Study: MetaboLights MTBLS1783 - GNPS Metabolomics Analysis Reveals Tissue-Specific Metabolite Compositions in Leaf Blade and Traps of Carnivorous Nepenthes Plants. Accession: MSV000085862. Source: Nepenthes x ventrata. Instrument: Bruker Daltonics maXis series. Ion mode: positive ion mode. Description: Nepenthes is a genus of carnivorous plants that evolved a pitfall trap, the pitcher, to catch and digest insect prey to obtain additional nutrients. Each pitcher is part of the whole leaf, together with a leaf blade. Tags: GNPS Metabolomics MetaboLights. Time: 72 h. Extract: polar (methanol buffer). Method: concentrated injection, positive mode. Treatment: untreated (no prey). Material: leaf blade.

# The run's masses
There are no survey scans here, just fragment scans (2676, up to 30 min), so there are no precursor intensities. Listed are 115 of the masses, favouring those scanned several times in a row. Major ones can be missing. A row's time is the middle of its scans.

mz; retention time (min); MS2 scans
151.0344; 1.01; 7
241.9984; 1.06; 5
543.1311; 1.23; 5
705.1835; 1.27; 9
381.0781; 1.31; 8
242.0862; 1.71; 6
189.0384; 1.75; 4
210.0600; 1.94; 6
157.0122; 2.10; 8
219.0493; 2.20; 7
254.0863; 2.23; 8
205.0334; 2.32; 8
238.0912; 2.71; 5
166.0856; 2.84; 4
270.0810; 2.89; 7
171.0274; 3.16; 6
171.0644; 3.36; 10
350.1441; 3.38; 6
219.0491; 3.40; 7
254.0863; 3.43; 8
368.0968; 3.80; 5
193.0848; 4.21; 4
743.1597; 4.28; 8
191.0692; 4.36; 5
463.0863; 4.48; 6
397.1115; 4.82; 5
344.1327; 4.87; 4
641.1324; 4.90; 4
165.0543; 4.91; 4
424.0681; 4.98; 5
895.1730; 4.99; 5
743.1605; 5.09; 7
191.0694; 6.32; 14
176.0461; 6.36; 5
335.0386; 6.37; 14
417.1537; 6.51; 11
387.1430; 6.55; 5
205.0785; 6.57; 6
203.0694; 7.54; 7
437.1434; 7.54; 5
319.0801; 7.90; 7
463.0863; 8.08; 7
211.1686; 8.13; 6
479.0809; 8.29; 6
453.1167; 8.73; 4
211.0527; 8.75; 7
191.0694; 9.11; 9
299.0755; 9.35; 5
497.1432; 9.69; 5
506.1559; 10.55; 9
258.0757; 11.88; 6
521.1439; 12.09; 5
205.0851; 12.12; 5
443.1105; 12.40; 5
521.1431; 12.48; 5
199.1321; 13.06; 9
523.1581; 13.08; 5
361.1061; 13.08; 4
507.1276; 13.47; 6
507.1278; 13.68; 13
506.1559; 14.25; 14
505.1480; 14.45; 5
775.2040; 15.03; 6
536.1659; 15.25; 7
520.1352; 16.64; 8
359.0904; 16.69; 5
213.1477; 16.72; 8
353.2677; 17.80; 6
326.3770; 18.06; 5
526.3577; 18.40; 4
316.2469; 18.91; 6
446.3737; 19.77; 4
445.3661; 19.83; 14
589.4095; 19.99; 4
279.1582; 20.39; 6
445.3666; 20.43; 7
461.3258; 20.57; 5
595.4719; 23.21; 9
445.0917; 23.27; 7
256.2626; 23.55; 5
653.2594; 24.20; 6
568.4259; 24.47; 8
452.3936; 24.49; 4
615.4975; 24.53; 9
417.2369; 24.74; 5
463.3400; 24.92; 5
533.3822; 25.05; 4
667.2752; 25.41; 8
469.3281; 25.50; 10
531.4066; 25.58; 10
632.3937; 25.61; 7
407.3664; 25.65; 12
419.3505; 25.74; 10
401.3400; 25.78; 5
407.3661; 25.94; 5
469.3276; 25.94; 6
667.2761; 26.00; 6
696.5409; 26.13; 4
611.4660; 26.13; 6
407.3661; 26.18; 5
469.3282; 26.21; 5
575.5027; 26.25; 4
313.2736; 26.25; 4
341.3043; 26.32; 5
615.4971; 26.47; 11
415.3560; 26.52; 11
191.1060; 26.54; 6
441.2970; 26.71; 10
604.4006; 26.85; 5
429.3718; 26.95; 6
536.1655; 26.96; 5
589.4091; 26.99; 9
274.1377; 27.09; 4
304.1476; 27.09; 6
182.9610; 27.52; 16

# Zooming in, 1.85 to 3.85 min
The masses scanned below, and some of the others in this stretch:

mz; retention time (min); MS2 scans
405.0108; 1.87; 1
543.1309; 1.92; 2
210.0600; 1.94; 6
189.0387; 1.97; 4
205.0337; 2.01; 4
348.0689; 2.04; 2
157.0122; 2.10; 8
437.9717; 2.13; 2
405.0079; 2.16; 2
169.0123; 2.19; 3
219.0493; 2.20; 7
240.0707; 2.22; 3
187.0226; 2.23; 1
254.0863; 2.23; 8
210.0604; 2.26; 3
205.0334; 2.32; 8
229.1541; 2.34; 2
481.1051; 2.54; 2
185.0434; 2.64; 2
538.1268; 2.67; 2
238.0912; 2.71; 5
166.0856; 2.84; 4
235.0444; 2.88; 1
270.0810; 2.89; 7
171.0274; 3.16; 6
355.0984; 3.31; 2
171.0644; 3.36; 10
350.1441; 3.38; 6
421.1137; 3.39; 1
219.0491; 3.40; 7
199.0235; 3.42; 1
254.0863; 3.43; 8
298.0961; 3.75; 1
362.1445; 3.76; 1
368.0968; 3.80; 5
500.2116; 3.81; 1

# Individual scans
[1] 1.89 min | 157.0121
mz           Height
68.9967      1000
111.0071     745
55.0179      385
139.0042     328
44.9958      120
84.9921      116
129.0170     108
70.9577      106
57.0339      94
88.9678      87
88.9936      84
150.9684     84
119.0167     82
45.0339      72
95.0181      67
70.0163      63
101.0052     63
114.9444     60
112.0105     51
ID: C6H5O5+; most likely C6H4O5 as [M+H]+. No structure assigned. This scan alone may not settle the call.
Assigned peaks: 55.0179 C3H3O+; 57.0339 C3H5O+; 68.9967 C3HO2+; 84.9921 C3HO3+; 111.0071 C5H3O3+
Chance of each structure for C6H8O7 [M+H-2H2O]+: Citric acid, O=C(O)CC(O)(CC(=O)O)C(=O)O, p=0.11; not listed, p=0.89

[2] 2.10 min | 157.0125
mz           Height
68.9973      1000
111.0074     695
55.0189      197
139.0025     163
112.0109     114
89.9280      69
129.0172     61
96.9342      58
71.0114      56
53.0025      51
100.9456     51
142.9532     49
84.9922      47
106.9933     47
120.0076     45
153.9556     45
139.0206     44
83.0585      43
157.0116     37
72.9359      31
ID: C6H5O5+; most likely C6H4O5 as [M+H]+. No structure assigned. This scan alone may not settle the call.
Assigned peaks: 53.0025 C3HO+; 68.9973 C3HO2+; 84.9922 C3HO3+; 111.0074 C5H3O3+; 129.0172 C5H5O4+; 157.0116 C6H5O5+ precursor
Chance of each structure for C6H4O5 [M+H]+: 4-hydroxy-6-oxopyran-2-carboxylic acid, O=C(O)c1cc(O)cc(=O)o1, p=0.19; 2-hydroxy-6-oxopyran-4-carboxylic acid, O=C(O)c1cc(O)oc(=O)c1, p=0.08; not listed, p=0.73

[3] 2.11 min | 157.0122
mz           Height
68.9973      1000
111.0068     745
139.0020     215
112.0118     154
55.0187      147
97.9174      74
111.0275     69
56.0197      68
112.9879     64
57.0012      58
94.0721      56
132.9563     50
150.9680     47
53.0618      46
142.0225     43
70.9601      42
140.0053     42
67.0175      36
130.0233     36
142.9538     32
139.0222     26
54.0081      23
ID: C6H5O5+; most likely C6H4O5 as [M+H]+. No structure assigned. This scan alone may not settle the call.
Assigned peaks: 55.0187 C3H3O+; 68.9973 C3HO2+; 111.0068 C5H3O3+
Chance of each structure for C6H4O5 [M+H]+: 4-hydroxy-6-oxopyran-2-carboxylic acid, O=C(O)c1cc(O)cc(=O)o1, p=0.19; 2-hydroxy-6-oxopyran-4-carboxylic acid, O=C(O)c1cc(O)oc(=O)c1, p=0.08; not listed, p=0.73

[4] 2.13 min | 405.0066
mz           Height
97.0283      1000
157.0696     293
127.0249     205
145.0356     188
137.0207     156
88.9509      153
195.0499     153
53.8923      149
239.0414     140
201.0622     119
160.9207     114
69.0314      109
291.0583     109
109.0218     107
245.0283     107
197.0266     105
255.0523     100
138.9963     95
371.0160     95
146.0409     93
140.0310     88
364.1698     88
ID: Composition C9H15N2O12P2+; not identified further. This scan alone may not settle the call.

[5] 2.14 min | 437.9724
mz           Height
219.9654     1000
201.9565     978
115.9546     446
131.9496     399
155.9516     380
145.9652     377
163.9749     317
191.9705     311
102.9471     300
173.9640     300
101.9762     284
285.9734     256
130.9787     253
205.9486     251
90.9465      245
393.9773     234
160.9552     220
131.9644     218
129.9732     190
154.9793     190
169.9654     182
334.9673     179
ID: Likely inorganic or metal-containing ion.

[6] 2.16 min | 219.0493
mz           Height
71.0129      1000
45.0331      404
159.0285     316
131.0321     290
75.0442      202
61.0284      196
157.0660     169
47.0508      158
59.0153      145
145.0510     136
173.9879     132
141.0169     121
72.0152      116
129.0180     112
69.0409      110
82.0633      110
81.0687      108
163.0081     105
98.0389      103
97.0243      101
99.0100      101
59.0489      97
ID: Tentative composition C8H11O7+. This scan alone may not settle the call.
Assigned peaks: 45.0331 C2H5O+; 59.0489 C3H7O+; 61.0284 C2H5O2+; 71.0129 C3H3O2+; 75.0442 C3H7O2+; 129.0180 C5H5O4+; 159.0285 C6H7O5+
Chance of each structure for C8H10O7 [M+H]+: CC(=O)OC1OC2C(O)C(=O)OC2C1O, p=0.11; dimethyl (2S,3S)-3-hydroxy-5-oxooxolane-2,3-dicarboxylate, COC(=O)C1OC(=O)CC1(O)C(=O)OC (in silico), p=0.03; not listed, p=0.86

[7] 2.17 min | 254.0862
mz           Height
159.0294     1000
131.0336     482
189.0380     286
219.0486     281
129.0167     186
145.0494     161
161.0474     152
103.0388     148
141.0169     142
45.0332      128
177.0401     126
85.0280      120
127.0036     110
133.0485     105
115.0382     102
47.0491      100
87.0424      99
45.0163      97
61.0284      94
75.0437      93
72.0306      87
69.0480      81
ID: Composition C8H16NO8+; not identified further. This scan alone may not settle the call.
Assigned peaks: 45.0332 C2H5O+; 47.0491 C2H7O+; 61.0284 C2H5O2+; 75.0437 C3H7O2+; 85.0280 C4H5O2+; 103.0388 C4H7O3+; 115.0382 C5H7O3+; 131.0336 C5H7O4+; 133.0485 C5H9O4+; 145.0494 C6H9O4+; 159.0294 C6H7O5+; 219.0486 C8H11O7+

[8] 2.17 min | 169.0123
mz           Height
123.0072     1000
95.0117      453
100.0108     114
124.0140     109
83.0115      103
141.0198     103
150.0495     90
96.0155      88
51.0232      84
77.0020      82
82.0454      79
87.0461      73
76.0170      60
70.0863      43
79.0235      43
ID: C7H5O5+; most likely C7H4O5 as [M+H]+. No structure assigned. This scan alone may not settle the call.
Assigned peaks: 51.0232 C4H3+; 95.0117 C5H3O2+
Chance of each structure for C7H4O5 [M+H]+: 3-(2,5-dioxofuran-3-yl)prop-2-enoic acid, O=C(O)C=CC1=CC(=O)OC1=O, p=0.17; 6-formyl-4-oxopyran-2-carboxylic acid, O=Cc1cc(=O)cc(C(=O)O)o1, p=0.06; O=Cc1cc(C(=O)O)oc(=O)c1 (in silico), p=0.04; O=Cc1ccc(C(=O)O)oc1=O (in silico), p=0.03; not listed, p=0.70

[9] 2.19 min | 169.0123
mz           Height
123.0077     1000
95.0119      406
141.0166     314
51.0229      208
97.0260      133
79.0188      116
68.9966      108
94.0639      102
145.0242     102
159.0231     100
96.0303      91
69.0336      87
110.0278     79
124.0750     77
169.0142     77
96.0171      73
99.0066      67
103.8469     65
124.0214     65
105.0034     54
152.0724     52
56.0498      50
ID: C7H5O5+; most likely C7H4O5 as [M+H]+. No structure assigned. This scan alone may not settle the call.
Assigned peaks: 51.0229 C4H3+; 68.9966 C3HO2+; 69.0336 C4H5O+; 95.0119 C5H3O2+; 99.0066 C4H3O3+; 169.0142 C7H5O5+ precursor
Chance of each structure for C7H4O5 [M+H]+: 3-(2,5-dioxofuran-3-yl)prop-2-enoic acid, O=C(O)C=CC1=CC(=O)OC1=O, p=0.17; 6-formyl-4-oxopyran-2-carboxylic acid, O=Cc1cc(=O)cc(C(=O)O)o1, p=0.06; O=Cc1cc(C(=O)O)oc(=O)c1 (in silico), p=0.04; O=Cc1ccc(C(=O)O)oc1=O (in silico), p=0.03; not listed, p=0.70

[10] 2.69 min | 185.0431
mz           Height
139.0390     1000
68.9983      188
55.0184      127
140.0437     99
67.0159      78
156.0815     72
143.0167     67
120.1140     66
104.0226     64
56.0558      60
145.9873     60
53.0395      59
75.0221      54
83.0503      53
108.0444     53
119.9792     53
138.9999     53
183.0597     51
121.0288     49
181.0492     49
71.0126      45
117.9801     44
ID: C8H9O5+; most likely C8H8O5 as [M+H]+. No structure assigned.
Assigned peaks: 53.0395 C4H5+; 55.0184 C3H3O+; 71.0126 C3H3O2+; 121.0288 C7H5O2+; 139.0390 C7H7O3+

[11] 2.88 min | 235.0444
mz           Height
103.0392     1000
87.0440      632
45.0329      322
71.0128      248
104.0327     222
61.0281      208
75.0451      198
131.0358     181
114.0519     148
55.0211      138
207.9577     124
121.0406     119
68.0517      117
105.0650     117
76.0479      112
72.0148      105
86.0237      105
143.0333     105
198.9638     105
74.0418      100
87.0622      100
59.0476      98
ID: Tentative composition C8H11O8+.
Assigned peaks: 45.0329 C2H5O+; 61.0281 C2H5O2+; 71.0128 C3H3O2+; 87.0440 C4H7O2+; 103.0392 C4H7O3+; 143.0333 C6H7O4+

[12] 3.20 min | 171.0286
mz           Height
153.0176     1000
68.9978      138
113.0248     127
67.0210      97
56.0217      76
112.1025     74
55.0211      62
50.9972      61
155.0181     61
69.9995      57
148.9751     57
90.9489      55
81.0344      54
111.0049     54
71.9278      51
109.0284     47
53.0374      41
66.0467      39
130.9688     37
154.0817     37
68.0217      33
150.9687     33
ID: C7H7O5+; most likely C7H6O5 as [M+H]+. No structure assigned. This scan alone may not settle the call.
Assigned peaks: 68.9978 C3HO2+; 81.0344 C5H5O+; 109.0284 C6H5O2+; 153.0176 C7H5O4+
Chance of each structure for C7H6O5 [M+H]+: Gallic acid, O=C(O)c1cc(O)c(O)c(O)c1, p=0.35; Phloroglucinol carboxylic acid, O=C(O)c1c(O)cc(O)cc1O, p=0.08; 2-hydroperoxy-4-hydroxybenzoic acid, O=C(O)c1ccc(O)cc1OO, p=0.03; not listed, p=0.54

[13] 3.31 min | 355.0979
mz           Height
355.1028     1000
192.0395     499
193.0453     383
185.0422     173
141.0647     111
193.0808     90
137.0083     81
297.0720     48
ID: Precursor loses C6H10O5 to 193.0453. No formula scored well. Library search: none.

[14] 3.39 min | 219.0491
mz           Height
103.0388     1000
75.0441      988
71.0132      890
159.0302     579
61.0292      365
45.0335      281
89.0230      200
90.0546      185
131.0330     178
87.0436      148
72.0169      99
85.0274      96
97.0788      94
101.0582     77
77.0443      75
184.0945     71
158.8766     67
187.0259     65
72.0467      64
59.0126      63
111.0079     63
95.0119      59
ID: C8H11O7+; most likely C8H10O7 as [M+H]+. No structure assigned.
Assigned peaks: 45.0335 C2H5O+; 59.0126 C2H3O2+; 61.0292 C2H5O2+; 71.0132 C3H3O2+; 75.0441 C3H7O2+; 85.0274 C4H5O2+; 87.0436 C4H7O2+; 89.0230 C3H5O3+; 95.0119 C5H3O2+; 103.0388 C4H7O3+; 111.0079 C5H3O3+; 131.0330 C5H7O4+

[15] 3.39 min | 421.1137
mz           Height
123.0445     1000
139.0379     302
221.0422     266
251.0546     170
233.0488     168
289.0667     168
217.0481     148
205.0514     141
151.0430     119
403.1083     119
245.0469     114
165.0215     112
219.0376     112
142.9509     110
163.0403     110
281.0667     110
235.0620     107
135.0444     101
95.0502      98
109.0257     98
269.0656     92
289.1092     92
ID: Tentative composition C20H21O10+. This scan alone may not settle the call.

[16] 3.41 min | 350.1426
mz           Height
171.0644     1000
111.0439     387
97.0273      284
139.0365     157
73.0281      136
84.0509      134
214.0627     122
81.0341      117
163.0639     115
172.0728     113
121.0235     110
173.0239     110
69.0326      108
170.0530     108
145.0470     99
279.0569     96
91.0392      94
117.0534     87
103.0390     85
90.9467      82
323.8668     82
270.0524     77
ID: Tentative composition C14H24NO9+.
Assigned peaks: 69.0326 C4H5O+; 73.0281 C3H5O2+; 81.0341 C5H5O+; 91.0392 C3H7O3+; 103.0390 C4H7O3+; 111.0439 C6H7O2+; 171.0644 C8H11O4+; 214.0627 C13H10O3+•
Chance of each structure for C14H20O9 [M+NH4]+: Koaburaside, COc1cc(OC2OC(CO)C(O)C(O)C2O)cc(OC)c1O, p=0.19; COc1ccc(O)c(OC2OC(CO)C(O)C(O)C2O)c1OC, p=0.06; Leonuriside A, COc1cc(O)cc(OC)c1OC1OC(CO)C(O)C(O)C1O, p=0.05; not listed, p=0.70

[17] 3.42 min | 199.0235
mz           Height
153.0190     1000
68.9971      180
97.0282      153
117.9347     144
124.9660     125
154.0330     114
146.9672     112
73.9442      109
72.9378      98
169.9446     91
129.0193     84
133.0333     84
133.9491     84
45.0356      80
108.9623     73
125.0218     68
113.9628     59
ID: Tentative composition C8H7O6+.
Assigned peaks: 68.9971 C3HO2+; 97.0282 C5H5O2+; 153.0190 C7H5O4+

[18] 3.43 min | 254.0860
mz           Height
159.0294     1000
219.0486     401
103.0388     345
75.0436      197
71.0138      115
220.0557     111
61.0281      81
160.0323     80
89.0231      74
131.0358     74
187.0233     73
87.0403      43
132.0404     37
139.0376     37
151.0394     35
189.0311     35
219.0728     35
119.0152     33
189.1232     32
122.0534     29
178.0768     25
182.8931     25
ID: Tentative composition C8H16NO8+. This scan alone may not settle the call.
Assigned peaks: 61.0281 C2H5O2+; 75.0436 C3H7O2+; 89.0231 C3H5O3+; 103.0388 C4H7O3+; 159.0294 C6H7O5+; 187.0233 C7H7O6+; 219.0486 C8H11O7+

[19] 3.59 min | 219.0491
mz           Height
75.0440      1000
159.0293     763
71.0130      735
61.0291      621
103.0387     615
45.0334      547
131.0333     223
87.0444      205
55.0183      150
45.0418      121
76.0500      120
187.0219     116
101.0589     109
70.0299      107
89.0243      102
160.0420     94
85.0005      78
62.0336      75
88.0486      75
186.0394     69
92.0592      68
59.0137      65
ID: Composition C8H11O7+; not identified further.
Assigned peaks: 45.0334 C2H5O+; 55.0183 C3H3O+; 61.0291 C2H5O2+; 71.0130 C3H3O2+; 75.0440 C3H7O2+; 87.0444 C4H7O2+; 101.0589 C5H9O2+; 103.0387 C4H7O3+; 131.0333 C5H7O4+; 159.0293 C6H7O5+

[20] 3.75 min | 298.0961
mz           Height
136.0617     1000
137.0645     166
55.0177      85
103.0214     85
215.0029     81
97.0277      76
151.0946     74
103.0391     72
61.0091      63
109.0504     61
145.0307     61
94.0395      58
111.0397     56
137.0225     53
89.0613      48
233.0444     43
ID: Tentatively 5'-methylthioadenosine, CSCC1OC(n2cnc3c(N)ncnc32)C(O)C1O or a related isomer (C11H15N5O3S, [M+H]+).
Assigned peaks: 55.0177 C3H3O+; 94.0395 C4H4N3+; 97.0277 C5H5O2+; 103.0214 C4H7OS+; 103.0391 C4H7O3+; 109.0504 C4H5N4+; 136.0617 C5H6N5+; 137.0225 C7H5O3+; 145.0307 C6H9O2S+
Chance of each structure for C11H15N5O3S [M+H]+: 5'-methylthioadenosine, CSCC1OC(n2cnc3c(N)ncnc32)C(O)C1O, p=0.43; CSC1C(O)C(CO)OC1n1cnc2c(N)ncnc21, p=0.09; not listed, p=0.48

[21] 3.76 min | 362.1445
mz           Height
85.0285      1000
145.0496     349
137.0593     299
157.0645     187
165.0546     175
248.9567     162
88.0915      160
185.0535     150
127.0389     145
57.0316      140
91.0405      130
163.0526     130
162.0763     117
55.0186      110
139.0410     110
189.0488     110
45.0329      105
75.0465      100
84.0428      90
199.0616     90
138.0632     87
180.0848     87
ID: C15H24NO9+; most likely C15H20O9 as [M+NH4]+. No structure assigned. This scan alone may not settle the call.
Assigned peaks: 45.0329 C2H5O+; 55.0186 C3H3O+; 85.0285 C4H5O2+; 127.0389 C6H7O3+; 137.0593 C8H9O2+; 145.0496 C6H9O4+; 157.0645 C11H9O+; 162.0763 C6H12NO4+; 165.0546 C9H9O3+

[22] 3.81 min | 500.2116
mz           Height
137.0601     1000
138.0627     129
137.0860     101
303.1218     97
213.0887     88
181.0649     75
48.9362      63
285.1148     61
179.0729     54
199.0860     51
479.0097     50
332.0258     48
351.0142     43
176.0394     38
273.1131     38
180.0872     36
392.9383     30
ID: C23H34NO11+; most likely C23H30O11 as [M+NH4]+. No structure assigned. This scan alone may not settle the call.
Assigned peaks: 137.0601 C8H9O2+; 181.0649 C13H9O+; 303.1218 C17H19O5+; 332.0258 C11H10NO11+

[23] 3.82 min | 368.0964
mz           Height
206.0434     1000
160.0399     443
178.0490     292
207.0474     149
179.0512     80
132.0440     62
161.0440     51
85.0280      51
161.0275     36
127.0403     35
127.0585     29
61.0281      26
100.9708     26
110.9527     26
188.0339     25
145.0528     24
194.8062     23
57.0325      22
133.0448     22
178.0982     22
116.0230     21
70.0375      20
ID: Composition C16H18NO9+; not identified further. This scan alone may not settle the call.

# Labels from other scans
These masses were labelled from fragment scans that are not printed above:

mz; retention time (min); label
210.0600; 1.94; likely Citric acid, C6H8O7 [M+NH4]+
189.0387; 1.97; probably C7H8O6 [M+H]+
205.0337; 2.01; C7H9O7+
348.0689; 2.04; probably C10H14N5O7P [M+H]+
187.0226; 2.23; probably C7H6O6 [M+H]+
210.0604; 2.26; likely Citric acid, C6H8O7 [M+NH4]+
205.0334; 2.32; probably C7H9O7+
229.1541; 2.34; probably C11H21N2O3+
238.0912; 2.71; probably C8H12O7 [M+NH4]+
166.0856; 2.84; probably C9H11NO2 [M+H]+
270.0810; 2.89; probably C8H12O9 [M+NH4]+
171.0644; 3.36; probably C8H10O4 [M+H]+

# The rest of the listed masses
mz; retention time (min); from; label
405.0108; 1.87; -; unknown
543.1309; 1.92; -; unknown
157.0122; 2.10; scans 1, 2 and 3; probably C6H4O5 [M+H]+
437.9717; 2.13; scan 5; probably an inorganic or metal-containing ion
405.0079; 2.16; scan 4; probably C9H15N2O12P2+
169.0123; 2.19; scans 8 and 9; probably C7H4O5 [M+H]+
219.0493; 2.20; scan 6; tentatively C8H11O7+
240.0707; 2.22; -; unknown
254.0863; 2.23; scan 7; probably C8H16NO8+
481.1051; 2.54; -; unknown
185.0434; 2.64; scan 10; probably C8H8O5 [M+H]+
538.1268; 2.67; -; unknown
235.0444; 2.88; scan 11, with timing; probably [M+H-H2O]+ of the molecule that gives 270.0810 (C8H12O9)
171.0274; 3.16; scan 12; probably C7H6O5 [M+H]+
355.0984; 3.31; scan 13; unknown
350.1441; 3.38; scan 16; tentatively C14H24NO9+
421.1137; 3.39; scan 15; tentatively C20H21O10+
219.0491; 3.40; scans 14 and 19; probably C8H10O7 [M+H]+
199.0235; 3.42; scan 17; tentatively C8H7O6+
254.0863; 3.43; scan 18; tentatively C8H16NO8+
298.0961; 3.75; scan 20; tentatively 5'-methylthioadenosine or an isomer, C11H15N5O3S [M+H]+
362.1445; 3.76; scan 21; probably C15H20O9 [M+NH4]+
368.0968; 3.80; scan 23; probably C16H18NO9+
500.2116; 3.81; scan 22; probably C23H30O11 [M+NH4]+

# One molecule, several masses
- At 2.89 min, 2 masses probably come from one molecule, C8H12O9: 270.0810 [M+NH4]+ and 235.0444 [M+H-H2O]+.